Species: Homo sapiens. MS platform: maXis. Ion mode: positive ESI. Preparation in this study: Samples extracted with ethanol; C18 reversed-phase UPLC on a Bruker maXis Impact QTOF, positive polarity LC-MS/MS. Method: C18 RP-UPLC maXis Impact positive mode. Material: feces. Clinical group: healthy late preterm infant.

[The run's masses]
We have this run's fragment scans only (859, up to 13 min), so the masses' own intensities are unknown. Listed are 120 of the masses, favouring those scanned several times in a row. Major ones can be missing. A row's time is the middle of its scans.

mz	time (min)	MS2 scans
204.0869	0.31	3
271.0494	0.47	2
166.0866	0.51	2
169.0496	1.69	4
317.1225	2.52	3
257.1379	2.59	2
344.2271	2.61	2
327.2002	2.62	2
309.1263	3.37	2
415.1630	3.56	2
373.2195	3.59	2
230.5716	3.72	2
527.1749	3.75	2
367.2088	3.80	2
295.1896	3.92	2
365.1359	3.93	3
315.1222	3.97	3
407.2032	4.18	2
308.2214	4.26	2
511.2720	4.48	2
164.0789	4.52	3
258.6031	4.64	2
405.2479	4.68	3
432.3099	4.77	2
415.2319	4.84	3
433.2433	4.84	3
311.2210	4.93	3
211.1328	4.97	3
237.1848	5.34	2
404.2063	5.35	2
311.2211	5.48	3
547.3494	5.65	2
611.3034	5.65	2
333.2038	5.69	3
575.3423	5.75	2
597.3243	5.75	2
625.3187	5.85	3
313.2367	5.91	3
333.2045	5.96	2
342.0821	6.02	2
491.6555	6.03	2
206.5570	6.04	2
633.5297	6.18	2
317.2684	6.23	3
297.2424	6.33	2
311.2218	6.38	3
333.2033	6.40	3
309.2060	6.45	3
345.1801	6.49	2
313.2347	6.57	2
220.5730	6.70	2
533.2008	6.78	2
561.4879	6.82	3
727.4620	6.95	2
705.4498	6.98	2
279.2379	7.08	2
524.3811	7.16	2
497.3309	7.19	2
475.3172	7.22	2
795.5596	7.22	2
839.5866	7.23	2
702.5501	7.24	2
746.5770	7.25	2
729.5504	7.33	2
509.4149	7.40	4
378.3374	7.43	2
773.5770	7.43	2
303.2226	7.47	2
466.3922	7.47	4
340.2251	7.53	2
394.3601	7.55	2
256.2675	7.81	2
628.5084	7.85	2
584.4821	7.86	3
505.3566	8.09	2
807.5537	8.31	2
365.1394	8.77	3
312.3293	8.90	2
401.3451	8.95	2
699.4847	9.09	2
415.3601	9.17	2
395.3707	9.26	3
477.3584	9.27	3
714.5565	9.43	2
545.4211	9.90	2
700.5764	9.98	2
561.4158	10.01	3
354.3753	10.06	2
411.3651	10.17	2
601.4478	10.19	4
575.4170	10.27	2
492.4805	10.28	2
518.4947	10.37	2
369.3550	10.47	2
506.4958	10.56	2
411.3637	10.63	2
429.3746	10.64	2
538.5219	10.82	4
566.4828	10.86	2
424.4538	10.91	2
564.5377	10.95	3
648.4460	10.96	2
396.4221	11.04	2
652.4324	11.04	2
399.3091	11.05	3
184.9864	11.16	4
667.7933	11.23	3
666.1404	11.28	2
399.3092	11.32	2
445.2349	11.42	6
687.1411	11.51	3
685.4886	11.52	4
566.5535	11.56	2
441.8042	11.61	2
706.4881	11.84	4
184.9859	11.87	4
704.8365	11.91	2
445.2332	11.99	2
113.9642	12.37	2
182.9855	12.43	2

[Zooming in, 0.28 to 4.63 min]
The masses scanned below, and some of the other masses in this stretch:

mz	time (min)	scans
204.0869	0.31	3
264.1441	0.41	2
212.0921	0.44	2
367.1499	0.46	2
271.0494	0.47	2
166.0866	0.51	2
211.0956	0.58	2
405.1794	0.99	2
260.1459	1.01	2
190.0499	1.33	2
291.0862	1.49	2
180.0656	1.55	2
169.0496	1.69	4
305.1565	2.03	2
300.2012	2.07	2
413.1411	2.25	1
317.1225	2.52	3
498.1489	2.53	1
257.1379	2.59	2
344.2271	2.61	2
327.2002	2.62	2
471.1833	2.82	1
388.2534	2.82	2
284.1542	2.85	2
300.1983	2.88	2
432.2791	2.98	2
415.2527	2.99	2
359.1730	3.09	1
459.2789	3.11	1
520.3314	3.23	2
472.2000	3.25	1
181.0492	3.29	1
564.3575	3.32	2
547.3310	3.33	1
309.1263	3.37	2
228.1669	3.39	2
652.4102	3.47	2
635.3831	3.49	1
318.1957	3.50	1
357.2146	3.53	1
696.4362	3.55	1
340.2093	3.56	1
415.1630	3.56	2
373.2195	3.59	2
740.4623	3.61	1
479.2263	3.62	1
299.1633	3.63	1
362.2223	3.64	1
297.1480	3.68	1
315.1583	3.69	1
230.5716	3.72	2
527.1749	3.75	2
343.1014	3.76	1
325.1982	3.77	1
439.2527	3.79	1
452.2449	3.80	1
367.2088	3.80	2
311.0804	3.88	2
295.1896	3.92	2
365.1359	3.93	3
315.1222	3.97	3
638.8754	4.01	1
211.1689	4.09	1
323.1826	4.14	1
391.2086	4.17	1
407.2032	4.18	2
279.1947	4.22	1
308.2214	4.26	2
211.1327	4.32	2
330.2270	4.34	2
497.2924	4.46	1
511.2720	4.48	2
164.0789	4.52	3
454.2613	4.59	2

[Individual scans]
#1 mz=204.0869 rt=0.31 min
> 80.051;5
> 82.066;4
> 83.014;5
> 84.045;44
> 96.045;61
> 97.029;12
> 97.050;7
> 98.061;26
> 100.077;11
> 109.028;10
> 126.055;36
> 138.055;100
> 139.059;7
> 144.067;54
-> [M+H-H2O]+, C8H15NO6, CC(O)=NC1C(O)OC(CO)C(O)C1O, N-acetylglucosamine [level 2] Could also be N-Acetyl-D-Mannosamine (CC(O)=NC(C=O)C(O)C(O)C(O)CO). Compound class: Organooxygen compounds.
Assigned peaks:
  80.051 = C5H6N+ (loss of C3H8O5)
  83.014 = C4H3O2+ (loss of C4H11NO3)
  84.045 = C4H6NO+ (loss of C4H8O4)
  96.045 = C5H6NO+ (loss of C3H8O4)
  97.029 = C5H5O2+ (loss of C3H9NO3)
  98.061 = C5H8NO+ (loss of C3H6O4)
  109.028 = C6H5O2+
  126.055 = C6H8NO2+ (loss of C2H6O3)
  138.055 = C7H8NO2+
  144.067 = C6H10NO3+ (loss of C2H4O2)

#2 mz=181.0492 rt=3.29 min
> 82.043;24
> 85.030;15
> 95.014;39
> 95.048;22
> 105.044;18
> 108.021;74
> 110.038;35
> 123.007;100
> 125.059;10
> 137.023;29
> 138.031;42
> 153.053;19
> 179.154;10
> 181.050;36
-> Composition C9H9O4+; not identified further. Confidence 1.00. Class: Benzene and substituted derivatives.
Assigned peaks:
  85.030 = C4H5O2+ (loss of C5H4O2)
  95.014 = C5H3O2+ (loss of C4H6O2)
  95.048 = C6H7O+ (loss of C3H2O3)
  125.059 = C7H9O2+ (loss of C2O2)
  137.023 = C7H5O3+ (loss of C2H4O)
  181.050 = C9H9O4+ (precursor)

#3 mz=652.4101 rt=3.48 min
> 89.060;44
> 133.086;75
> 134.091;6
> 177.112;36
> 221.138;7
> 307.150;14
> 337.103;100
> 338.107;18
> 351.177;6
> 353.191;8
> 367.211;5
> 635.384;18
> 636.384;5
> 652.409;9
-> Composition C28H62NO15+; not identified further. Confidence 0.98. Class: Organooxygen compounds.
Assigned peaks:
  89.060 = C4H9O2+
  133.086 = C6H13O3+
  177.112 = C8H17O4+
  221.138 = C10H21O5+
  307.150 = C24H19+
  353.191 = C26H25O+
  635.384 = C28H59O15+ (loss of NH3)
  652.409 = C28H62NO15+ (precursor)

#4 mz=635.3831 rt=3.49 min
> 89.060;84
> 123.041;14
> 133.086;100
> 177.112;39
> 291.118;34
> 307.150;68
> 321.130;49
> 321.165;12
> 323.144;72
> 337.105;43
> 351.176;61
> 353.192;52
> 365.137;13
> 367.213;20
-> Ion formula probably C28H59O15+. This scan alone may not settle the call.

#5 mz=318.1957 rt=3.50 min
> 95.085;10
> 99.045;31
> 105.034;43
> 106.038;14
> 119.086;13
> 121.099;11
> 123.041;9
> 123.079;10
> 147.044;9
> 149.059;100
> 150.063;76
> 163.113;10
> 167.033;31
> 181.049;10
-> No confident formula. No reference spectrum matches.

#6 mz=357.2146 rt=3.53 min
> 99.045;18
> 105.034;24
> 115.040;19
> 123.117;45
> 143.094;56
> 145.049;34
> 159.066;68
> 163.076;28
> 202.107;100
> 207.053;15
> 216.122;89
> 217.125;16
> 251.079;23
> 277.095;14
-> Reads as magnesium adduct ion (MgC17H34N2O2Cl+). Confidence 0.51.

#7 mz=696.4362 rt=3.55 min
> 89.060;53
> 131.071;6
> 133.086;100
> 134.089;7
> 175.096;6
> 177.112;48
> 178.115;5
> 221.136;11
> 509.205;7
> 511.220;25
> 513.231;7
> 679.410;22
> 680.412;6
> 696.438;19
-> Likely HO-PEG15-OH, OCCOCCOCCOCCOCCOCCOCCOCCOCCOCCOCCOCCOCCOCCOCCO or a close isomer (C30H62O16, [M+NH4]+). Confidence 0.79. Class: Organooxygen compounds.
Assigned peaks:
  89.060 = C4H9O2+
  131.071 = C6H11O3+
  133.086 = C6H13O3+
  175.096 = C8H15O4+
  177.112 = C8H17O4+
  679.410 = C30H63O16+ (loss of NH3)
  696.438 = C30H66NO16+ (precursor)
Candidates for C30H62O16 [M+NH4]+, with the chance of each:
  HO-PEG15-OH, OCCOCCOCCOCCOCCOCCOCCOCCOCCOCCOCCOCCOCCOCCOCCO: 43%
  none of these: 57%

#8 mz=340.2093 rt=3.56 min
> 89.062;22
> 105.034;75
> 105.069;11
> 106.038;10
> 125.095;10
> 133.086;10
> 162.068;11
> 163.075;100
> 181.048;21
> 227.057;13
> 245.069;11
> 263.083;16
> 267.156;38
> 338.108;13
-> No confident formula. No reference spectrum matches.

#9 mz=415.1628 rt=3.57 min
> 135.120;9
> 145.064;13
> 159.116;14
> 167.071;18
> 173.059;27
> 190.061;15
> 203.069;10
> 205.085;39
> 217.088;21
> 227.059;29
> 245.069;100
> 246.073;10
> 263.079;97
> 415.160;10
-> Reads as metal adduct ion. Confidence 0.81.

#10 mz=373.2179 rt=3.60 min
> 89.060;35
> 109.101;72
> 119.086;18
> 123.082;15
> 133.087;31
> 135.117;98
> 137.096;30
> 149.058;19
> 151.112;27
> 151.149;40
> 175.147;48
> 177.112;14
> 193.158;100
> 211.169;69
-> C19H33O7+; most likely C19H32O7 as [M+H]+. No structure assigned. Confidence 0.95. Class: Fatty Acyls.
Assigned peaks:
  89.060 = C4H9O2+
  109.101 = C8H13+
  119.086 = C9H11+
  123.082 = C8H11O+
  133.087 = C6H13O3+
  135.117 = C10H15+
  137.096 = C9H13O+
  151.112 = C10H15O+
  151.149 = C11H19+
  177.112 = C8H17O4+ (loss of C11H16O3)
  193.158 = C13H21O+ (loss of C6H12O6)
  211.169 = C13H23O2+ (loss of C6H10O5)
Candidates for C19H32O7 [M+H]+, with the chance of each:
  CC1=CC(=O)CC(C)(C)C1CCC(C)OC1OC(CO)C(O)C(O)C1O: 12%
  none of these: 88%

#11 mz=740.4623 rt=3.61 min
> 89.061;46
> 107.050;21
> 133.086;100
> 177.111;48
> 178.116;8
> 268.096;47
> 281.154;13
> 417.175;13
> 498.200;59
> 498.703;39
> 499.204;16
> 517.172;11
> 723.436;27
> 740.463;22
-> [M+NH4]+ of C32H66O17; best candidate, uncertain: HO-PEG16-OH, OCCOCCOCCOCCOCCOCCOCCOCCOCCOCCOCCOCCOCCOCCOCCOCCO. Confidence 0.64. Class: Organooxygen compounds. This scan alone may not settle the call.
Assigned peaks:
  89.061 = C4H9O2+
  107.050 = C7H7O+
  133.086 = C6H13O3+
  177.111 = C8H17O4+
  281.154 = C19H21O2+
  723.436 = C32H67O17+ (loss of NH3)
  740.463 = C32H70NO17+ (precursor)
Candidates for C32H66O17 [M+NH4]+, with the chance of each:
  HO-PEG16-OH, OCCOCCOCCOCCOCCOCCOCCOCCOCCOCCOCCOCCOCCOCCOCCOCCO: 64%
  none of these: 36%

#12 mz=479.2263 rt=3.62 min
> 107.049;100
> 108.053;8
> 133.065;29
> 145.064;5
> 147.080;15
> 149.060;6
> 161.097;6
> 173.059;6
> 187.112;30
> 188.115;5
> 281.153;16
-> [M+H]+ of C25H34O9; a weak lead is OCC1OC(OC(CCc2ccc(O)cc2)CC(O)CCc2ccc(O)cc2)C(O)C(O)C1O or something close to it. Confidence 0.60.
Assigned peaks:
  107.049 = C7H7O+
  133.065 = C9H9O+
  145.064 = C10H9O+
  147.080 = C10H11O+
  149.060 = C9H9O2+
  161.097 = C11H13O+
  173.059 = C11H9O2+
  187.112 = C13H15O+
  281.153 = C19H21O2+ (loss of C6H14O7)

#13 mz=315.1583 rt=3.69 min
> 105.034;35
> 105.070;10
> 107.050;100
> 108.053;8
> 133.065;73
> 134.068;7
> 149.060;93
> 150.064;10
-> Likely Platyphyllonol, O=C(CCc1ccc(O)cc1)CC(O)CCc1ccc(O)cc1 or a close isomer (C19H22O4, [M+H]+). Confidence 0.83. Class: Diarylheptanoids.
Assigned peaks:
  105.034 = C7H5O+
  105.070 = C8H9+
  107.050 = C7H7O+
  133.065 = C9H9O+ (loss of C10H14O3)
  149.060 = C9H9O2+ (loss of C10H14O2)
Candidates for C19H22O4 [M+H]+, with the chance of each:
  Platyphyllonol, O=C(CCc1ccc(O)cc1)CC(O)CCc1ccc(O)cc1: 23%
  none of these: 77%

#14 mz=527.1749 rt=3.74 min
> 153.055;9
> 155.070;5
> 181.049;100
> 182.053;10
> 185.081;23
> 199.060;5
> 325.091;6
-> [M+H]+ of C24H30O13; a weak lead is COc1cc(C(=O)OCC2OC(Oc3cc(OC)c(OC)c(OC)c3)C(O)C(O)C2O)cc(OC)c1O or something close to it. Confidence 0.53. Class: Tannins.
Assigned peaks:
  153.055 = C8H9O3+
  155.070 = C8H11O3+
  181.049 = C9H9O4+
  185.081 = C9H13O4+
  199.060 = C9H11O5+
  325.091 = C15H17O8+
Candidates for C24H30O13 [M+H]+, with the chance of each:
  COc1cc(C(=O)OCC2OC(Oc3cc(OC)c(OC)c(OC)c3)C(O)C(O)C2O)cc(OC)c1O: 12%
  COc1cc(OC)c(OC2OC(COC(=O)c3cc(OC)c(O)c(OC)c3)C(O)C(O)C2O)c(OC)c1 (in silico): 4%
  none of these: 84%

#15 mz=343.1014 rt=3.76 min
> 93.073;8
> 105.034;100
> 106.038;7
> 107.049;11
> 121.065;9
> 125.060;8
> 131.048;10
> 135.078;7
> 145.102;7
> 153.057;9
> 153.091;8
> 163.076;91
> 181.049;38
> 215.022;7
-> C15H19O9+; most likely C15H20O10 as [M+H-H2O]+. No structure assigned. This scan alone may not settle the call. Confidence 0.75.
Assigned peaks:
  105.034 = C7H5O+
  107.049 = C7H7O+
  121.065 = C8H9O+
  125.060 = C7H9O2+
  145.102 = C11H13+ (loss of C4H6O9)
  153.057 = C8H9O3+ (loss of C7H10O6)
  153.091 = C9H13O2+ (loss of C6H6O7)
  163.076 = C10H11O2+ (loss of C5H8O7)
  181.049 = C9H9O4+ (loss of C6H10O5)
Candidates for C15H20O10 [M+H-H2O]+, with the chance of each:
  COc1cc(C(=O)OCC2OC(O)C(O)C(O)C2O)cc(OC)c1O: 24%
  Benzoic acid + 1O, 2MeO, O-Hex, COc1cc(C(=O)OC2OC(CO)C(O)C(O)C2O)cc(OC)c1O: 7%
  COc1cc(C(=O)OC2C(O)OC(CO)C(O)C2O)cc(OC)c1O: 4%
  COc1cc(C(=O)OC2C(O)C(O)OC(CO)C2O)cc(OC)c1O (in silico): 3%
  none of these: 62%

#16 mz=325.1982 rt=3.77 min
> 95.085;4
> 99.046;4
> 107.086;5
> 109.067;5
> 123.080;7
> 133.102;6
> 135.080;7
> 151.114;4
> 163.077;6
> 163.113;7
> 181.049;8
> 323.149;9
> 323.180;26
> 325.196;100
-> Fragments with one fitting formula: 151.114 C10H15O+, 133.102 C10H13+, 109.067 C7H9O+, 107.086 C8H11+, 99.046 C5H7O2+. No confident formula. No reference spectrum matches.

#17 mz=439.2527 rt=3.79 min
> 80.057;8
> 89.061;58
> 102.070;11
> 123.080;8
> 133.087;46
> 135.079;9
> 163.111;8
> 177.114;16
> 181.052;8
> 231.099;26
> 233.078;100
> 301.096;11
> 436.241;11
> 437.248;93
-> Fragments with one fitting formula: 89.061 C4H9O2+. Commonly read as 89.061 (polyethylene glycol unit), though other structures fit. No confident formula. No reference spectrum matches.

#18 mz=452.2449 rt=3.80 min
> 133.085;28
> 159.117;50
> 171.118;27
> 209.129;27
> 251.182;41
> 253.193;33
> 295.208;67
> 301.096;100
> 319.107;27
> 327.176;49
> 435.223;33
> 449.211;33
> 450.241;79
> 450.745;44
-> Ion formula probably C24H38NO5S+. This scan alone may not settle the call. Confidence 0.72.
Assigned peaks:
  159.117 = C12H15+
  171.118 = C13H15+
  327.176 = C21H27OS+
  435.223 = C24H35O5S+ (loss of NH3)

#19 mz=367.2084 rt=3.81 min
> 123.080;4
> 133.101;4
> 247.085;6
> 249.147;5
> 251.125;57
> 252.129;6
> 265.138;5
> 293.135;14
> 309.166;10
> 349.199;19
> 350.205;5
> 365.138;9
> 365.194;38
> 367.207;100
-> Ion formula probably C18H32NaO6+. Confidence 0.51.
Assigned peaks:
  123.080 = C8H11O+
  249.147 = C13H22NaO3+ (loss of C5H10O3)
  251.125 = C12H20NaO4+ (loss of C6H12O2)
  293.135 = C14H22NaO5+ (loss of C4H10O)
  309.166 = C15H26NaO5+ (loss of C3H6O)
  349.199 = C18H30NaO5+ (loss of H2O)
  367.207 = C18H32NaO6+ (precursor)

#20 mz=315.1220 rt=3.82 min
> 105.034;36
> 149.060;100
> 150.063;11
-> [M+H]+ of C18H18O5; best candidate, uncertain: Diethylene glycol dibenzoate, O=C(OCCOCCOC(=O)c1ccccc1)c1ccccc1. Confidence 0.56.
Assigned peaks:
  105.034 = C7H5O+
  149.060 = C9H9O2+ (loss of C9H10O3)
Candidates for C18H18O5 [M+H]+, with the chance of each:
  Diethylene glycol dibenzoate, O=C(OCCOCCOC(=O)c1ccccc1)c1ccccc1: 56%
  none of these: 44%

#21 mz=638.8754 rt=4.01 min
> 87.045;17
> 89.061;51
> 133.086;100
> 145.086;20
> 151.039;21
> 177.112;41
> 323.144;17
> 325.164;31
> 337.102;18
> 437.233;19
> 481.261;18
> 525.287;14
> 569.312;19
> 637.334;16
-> Fragments with one fitting formula: 89.061 C4H9O2+, 87.045 C4H7O2+. Commonly read as 89.061 (polyethylene glycol unit), though other structures fit. No confident formula. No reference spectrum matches.

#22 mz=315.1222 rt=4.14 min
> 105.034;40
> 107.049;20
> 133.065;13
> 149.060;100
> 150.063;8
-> Likely Diethylene glycol dibenzoate, O=C(OCCOCCOC(=O)c1ccccc1)c1ccccc1 (C18H18O5, [M+H]+). This scan alone may not settle the call. Confidence 0.75.
Assigned peaks:
  105.034 = C7H5O+ benzoyl
  107.049 = C7H7O+ (piece *C(=O)c1ccccc1)
  133.065 = C9H9O+ (loss of C9H10O4)
  149.060 = C9H9O2+ (piece *CCOC(=O)c1ccccc1)
Candidates for C18H18O5 [M+H]+, with the chance of each:
  Diethylene glycol dibenzoate, O=C(OCCOCCOC(=O)c1ccccc1)c1ccccc1: 75%
  none of these: 25%

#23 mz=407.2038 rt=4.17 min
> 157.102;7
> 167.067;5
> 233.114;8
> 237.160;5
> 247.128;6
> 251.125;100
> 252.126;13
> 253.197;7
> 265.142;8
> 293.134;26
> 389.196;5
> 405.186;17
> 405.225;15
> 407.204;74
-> Ion formula probably C20H32NaO7+. Confidence 0.69.
Assigned peaks:
  157.102 = C12H13+
  167.067 = C7H12NaO3+
  233.114 = C12H18NaO3+ (loss of C8H14O4)
  251.125 = C12H20NaO4+ (loss of C8H12O3)
  253.197 = C19H25+
  389.196 = C20H30NaO6+ (loss of H2O)
  407.204 = C20H32NaO7+ (precursor)

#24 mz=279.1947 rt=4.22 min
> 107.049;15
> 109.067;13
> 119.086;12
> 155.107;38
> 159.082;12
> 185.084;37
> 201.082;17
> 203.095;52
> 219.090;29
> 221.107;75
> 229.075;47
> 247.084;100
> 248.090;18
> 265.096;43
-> Fragments with one fitting formula: 109.067 C7H9O+. No confident formula. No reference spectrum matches.

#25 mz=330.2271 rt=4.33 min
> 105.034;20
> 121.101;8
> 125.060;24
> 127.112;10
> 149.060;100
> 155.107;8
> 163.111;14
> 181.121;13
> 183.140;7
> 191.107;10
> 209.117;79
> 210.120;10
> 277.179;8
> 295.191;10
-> C17H32NO5+; most likely C17H28O5 as [M+NH4]+. No structure assigned. This scan alone may not settle the call. Confidence 0.76.
Assigned peaks:
  105.034 = C7H5O+
  121.101 = C9H13+
  125.060 = C7H9O2+
  127.112 = C8H15O+
  149.060 = C9H9O2+
  155.107 = C9H15O2+ (loss of C8H17NO3)
  163.111 = C11H15O+
  183.140 = C11H19O2+ (loss of C6H13NO3)
  277.179 = C17H25O3+ (loss of 2 H2O + NH3)
  295.191 = C17H27O4+ (loss of H2O + NH3)

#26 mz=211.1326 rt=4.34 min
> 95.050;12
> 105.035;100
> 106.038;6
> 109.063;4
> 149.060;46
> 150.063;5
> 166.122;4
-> C12H19O3+; most likely C12H18O3 as [M+H]+. No structure assigned. Confidence 0.83.
Assigned peaks:
  95.050 = C6H7O+ (loss of C6H12O2)
  105.035 = C7H5O+
  149.060 = C9H9O2+

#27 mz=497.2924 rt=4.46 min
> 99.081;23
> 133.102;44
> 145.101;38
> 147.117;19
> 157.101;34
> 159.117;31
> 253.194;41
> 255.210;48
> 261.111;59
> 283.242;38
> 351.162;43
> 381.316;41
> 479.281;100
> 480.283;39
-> Composition C27H45O6S+; not identified further. Confidence 0.94. Class: Steroids and steroid derivatives.
Assigned peaks:
  99.081 = C6H11O+
  133.102 = C10H13+
  145.101 = C11H13+
  147.117 = C11H15+
  157.101 = C12H13+
  159.117 = C12H15+
  253.194 = C19H25+
  255.210 = C19H27+
  283.242 = C21H31+
  351.162 = C19H27O4S+ (loss of C8H18O2)
  479.281 = C27H43O5S+ (loss of H2O)

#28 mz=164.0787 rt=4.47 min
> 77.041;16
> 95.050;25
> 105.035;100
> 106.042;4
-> Composition C10H11O2+; not identified further. What was isolated is the M+1 isotope of that ion. Confidence 0.97.

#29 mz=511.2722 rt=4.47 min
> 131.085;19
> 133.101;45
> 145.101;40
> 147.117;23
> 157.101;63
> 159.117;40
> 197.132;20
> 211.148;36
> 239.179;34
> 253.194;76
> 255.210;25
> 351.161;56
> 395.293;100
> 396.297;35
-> C27H43O7S+; most likely C27H42O7S as [M+H]+. No structure assigned. Confidence 0.75. Class: Steroids and steroid derivatives.
Assigned peaks:
  131.085 = C10H11+
  133.101 = C10H13+
  145.101 = C11H13+
  147.117 = C11H15+
  157.101 = C12H13+
  159.117 = C12H15+
  197.132 = C15H17+
  211.148 = C16H19+
  239.179 = C18H23+
  253.194 = C19H25+
  255.210 = C19H27+
  351.161 = C19H27O4S+ (loss of C8H16O3)

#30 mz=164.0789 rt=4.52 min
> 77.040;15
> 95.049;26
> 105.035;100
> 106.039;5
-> Composition C10H11O2+; not identified further. What was isolated is the M+1 isotope of that ion. Confidence 0.97.

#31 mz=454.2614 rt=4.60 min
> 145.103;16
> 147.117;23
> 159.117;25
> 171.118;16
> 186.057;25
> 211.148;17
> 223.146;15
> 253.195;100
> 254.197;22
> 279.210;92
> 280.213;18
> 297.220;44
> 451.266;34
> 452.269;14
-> C24H40NO5S+; most likely C24H39NO5S as [M+H]+. No structure assigned. Confidence 0.73. Class: Steroids and steroid derivatives.
Assigned peaks:
  145.103 = C11H13+
  147.117 = C11H15+
  159.117 = C12H15+
  171.118 = C13H15+
  186.057 = C11H8NO2+
  211.148 = C16H19+
  253.195 = C19H25+
  279.210 = C21H27+
  297.220 = C21H29O+

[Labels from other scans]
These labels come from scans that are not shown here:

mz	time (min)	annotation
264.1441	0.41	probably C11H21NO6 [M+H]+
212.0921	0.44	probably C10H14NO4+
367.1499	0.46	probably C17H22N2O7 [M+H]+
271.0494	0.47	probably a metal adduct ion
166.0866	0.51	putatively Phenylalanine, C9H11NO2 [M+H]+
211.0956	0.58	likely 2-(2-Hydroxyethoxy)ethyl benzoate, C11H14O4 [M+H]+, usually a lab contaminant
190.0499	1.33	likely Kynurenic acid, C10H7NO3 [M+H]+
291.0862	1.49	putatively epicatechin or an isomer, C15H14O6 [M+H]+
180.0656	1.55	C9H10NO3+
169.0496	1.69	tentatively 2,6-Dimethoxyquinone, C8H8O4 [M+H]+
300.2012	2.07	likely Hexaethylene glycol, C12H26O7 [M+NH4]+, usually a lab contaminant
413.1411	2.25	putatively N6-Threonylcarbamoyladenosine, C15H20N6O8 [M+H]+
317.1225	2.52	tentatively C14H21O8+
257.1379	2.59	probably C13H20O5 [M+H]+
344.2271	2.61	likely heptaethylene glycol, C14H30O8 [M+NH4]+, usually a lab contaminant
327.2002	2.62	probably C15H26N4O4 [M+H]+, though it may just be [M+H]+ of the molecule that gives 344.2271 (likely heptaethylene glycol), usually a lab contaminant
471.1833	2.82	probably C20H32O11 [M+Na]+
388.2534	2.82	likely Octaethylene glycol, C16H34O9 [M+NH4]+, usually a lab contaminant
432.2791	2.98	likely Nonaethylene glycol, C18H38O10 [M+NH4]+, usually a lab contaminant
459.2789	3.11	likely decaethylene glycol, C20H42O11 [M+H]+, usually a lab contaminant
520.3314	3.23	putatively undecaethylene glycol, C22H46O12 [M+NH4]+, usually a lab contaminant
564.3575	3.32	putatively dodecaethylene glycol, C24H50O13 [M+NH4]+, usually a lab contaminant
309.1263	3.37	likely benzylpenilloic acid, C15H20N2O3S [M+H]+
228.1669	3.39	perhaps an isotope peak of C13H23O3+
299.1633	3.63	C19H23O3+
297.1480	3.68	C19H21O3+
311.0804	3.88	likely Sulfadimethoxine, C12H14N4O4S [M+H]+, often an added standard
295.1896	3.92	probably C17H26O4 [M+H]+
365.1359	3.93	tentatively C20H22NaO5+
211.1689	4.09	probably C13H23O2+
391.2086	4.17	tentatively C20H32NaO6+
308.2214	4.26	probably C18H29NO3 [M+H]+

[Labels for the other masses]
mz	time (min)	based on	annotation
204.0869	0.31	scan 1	putatively N-acetylglucosamine or an isomer, C8H15NO6 [M+H-H2O]+
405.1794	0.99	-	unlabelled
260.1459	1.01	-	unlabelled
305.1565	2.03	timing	probably [M+Na]+ of the molecule that gives 300.2012 (likely Hexaethylene glycol), usually a lab contaminant
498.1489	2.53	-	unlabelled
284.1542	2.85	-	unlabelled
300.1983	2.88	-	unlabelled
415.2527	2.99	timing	probably [M+H]+ of the molecule that gives 432.2791 (likely Nonaethylene glycol), usually a lab contaminant
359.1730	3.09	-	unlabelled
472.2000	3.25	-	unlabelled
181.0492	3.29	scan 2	C9H9O4+
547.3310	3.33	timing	probably [M+H]+ of the molecule that gives 564.3575 (putatively dodecaethylene glycol), usually a lab contaminant
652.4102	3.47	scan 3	C28H62NO15+, in a PEG-type series, so probably a contaminant
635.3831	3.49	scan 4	tentatively C28H59O15+, in a PEG-type series, so probably a contaminant
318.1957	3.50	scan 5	unlabelled
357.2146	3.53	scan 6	probably a magnesium adduct ion
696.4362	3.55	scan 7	likely HO-PEG15-OH or an isomer, C30H62O16 [M+NH4]+, usually a lab contaminant
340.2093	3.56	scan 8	unlabelled
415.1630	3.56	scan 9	probably a metal adduct ion
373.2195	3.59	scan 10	probably C19H32O7 [M+H]+
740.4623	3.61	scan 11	tentatively HO-PEG16-OH, C32H66O17 [M+NH4]+, usually a lab contaminant
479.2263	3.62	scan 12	tentatively OCC1OC(OC(CCc2ccc(O)cc2)CC(O)CCc2ccc(O)cc2)C(O)C(O)C1O or an isomer, C25H34O9 [M+H]+
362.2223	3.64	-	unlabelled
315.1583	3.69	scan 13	likely Platyphyllonol or an isomer, C19H22O4 [M+H]+
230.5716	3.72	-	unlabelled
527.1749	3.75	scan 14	tentatively COc1cc(C(=O)OCC2OC(Oc3cc(OC)c(OC)c(OC)c3)C(O)C(O)C2O)cc(OC)c1O or an isomer, C24H30O13 [M+H]+
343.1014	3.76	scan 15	probably C15H20O10 [M+H-H2O]+
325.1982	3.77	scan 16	unlabelled
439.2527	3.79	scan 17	unlabelled
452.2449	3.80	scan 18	tentatively C24H38NO5S+
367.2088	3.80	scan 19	tentatively C18H32NaO6+
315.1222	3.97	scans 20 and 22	likely Diethylene glycol dibenzoate, C18H18O5 [M+H]+, usually a lab contaminant
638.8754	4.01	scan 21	unlabelled
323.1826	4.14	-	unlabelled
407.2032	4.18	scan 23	tentatively C20H32NaO7+
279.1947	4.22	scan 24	unlabelled
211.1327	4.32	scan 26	probably C12H18O3 [M+H]+
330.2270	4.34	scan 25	probably C17H28O5 [M+NH4]+
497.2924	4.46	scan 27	C27H45O6S+
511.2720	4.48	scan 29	probably C27H42O7S [M+H]+
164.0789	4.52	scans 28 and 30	perhaps an isotope peak of C10H11O2+
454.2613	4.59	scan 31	probably C24H39NO5S [M+H]+

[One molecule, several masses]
- At 2.07 min, 2 masses probably come from one molecule, likely Hexaethylene glycol (C12H26O7), usually a lab contaminant: 300.2012 [M+NH4]+ and 305.1565 [M+Na]+.
- At 2.98 min, 2 masses probably come from one molecule, likely Nonaethylene glycol (C18H38O10), usually a lab contaminant: 432.2791 [M+NH4]+ and 415.2527 [M+H]+.
- At 3.32 min, 2 masses probably come from one molecule, putatively dodecaethylene glycol (C24H50O13), usually a lab contaminant: 564.3575 [M+NH4]+ and 547.3310 [M+H]+.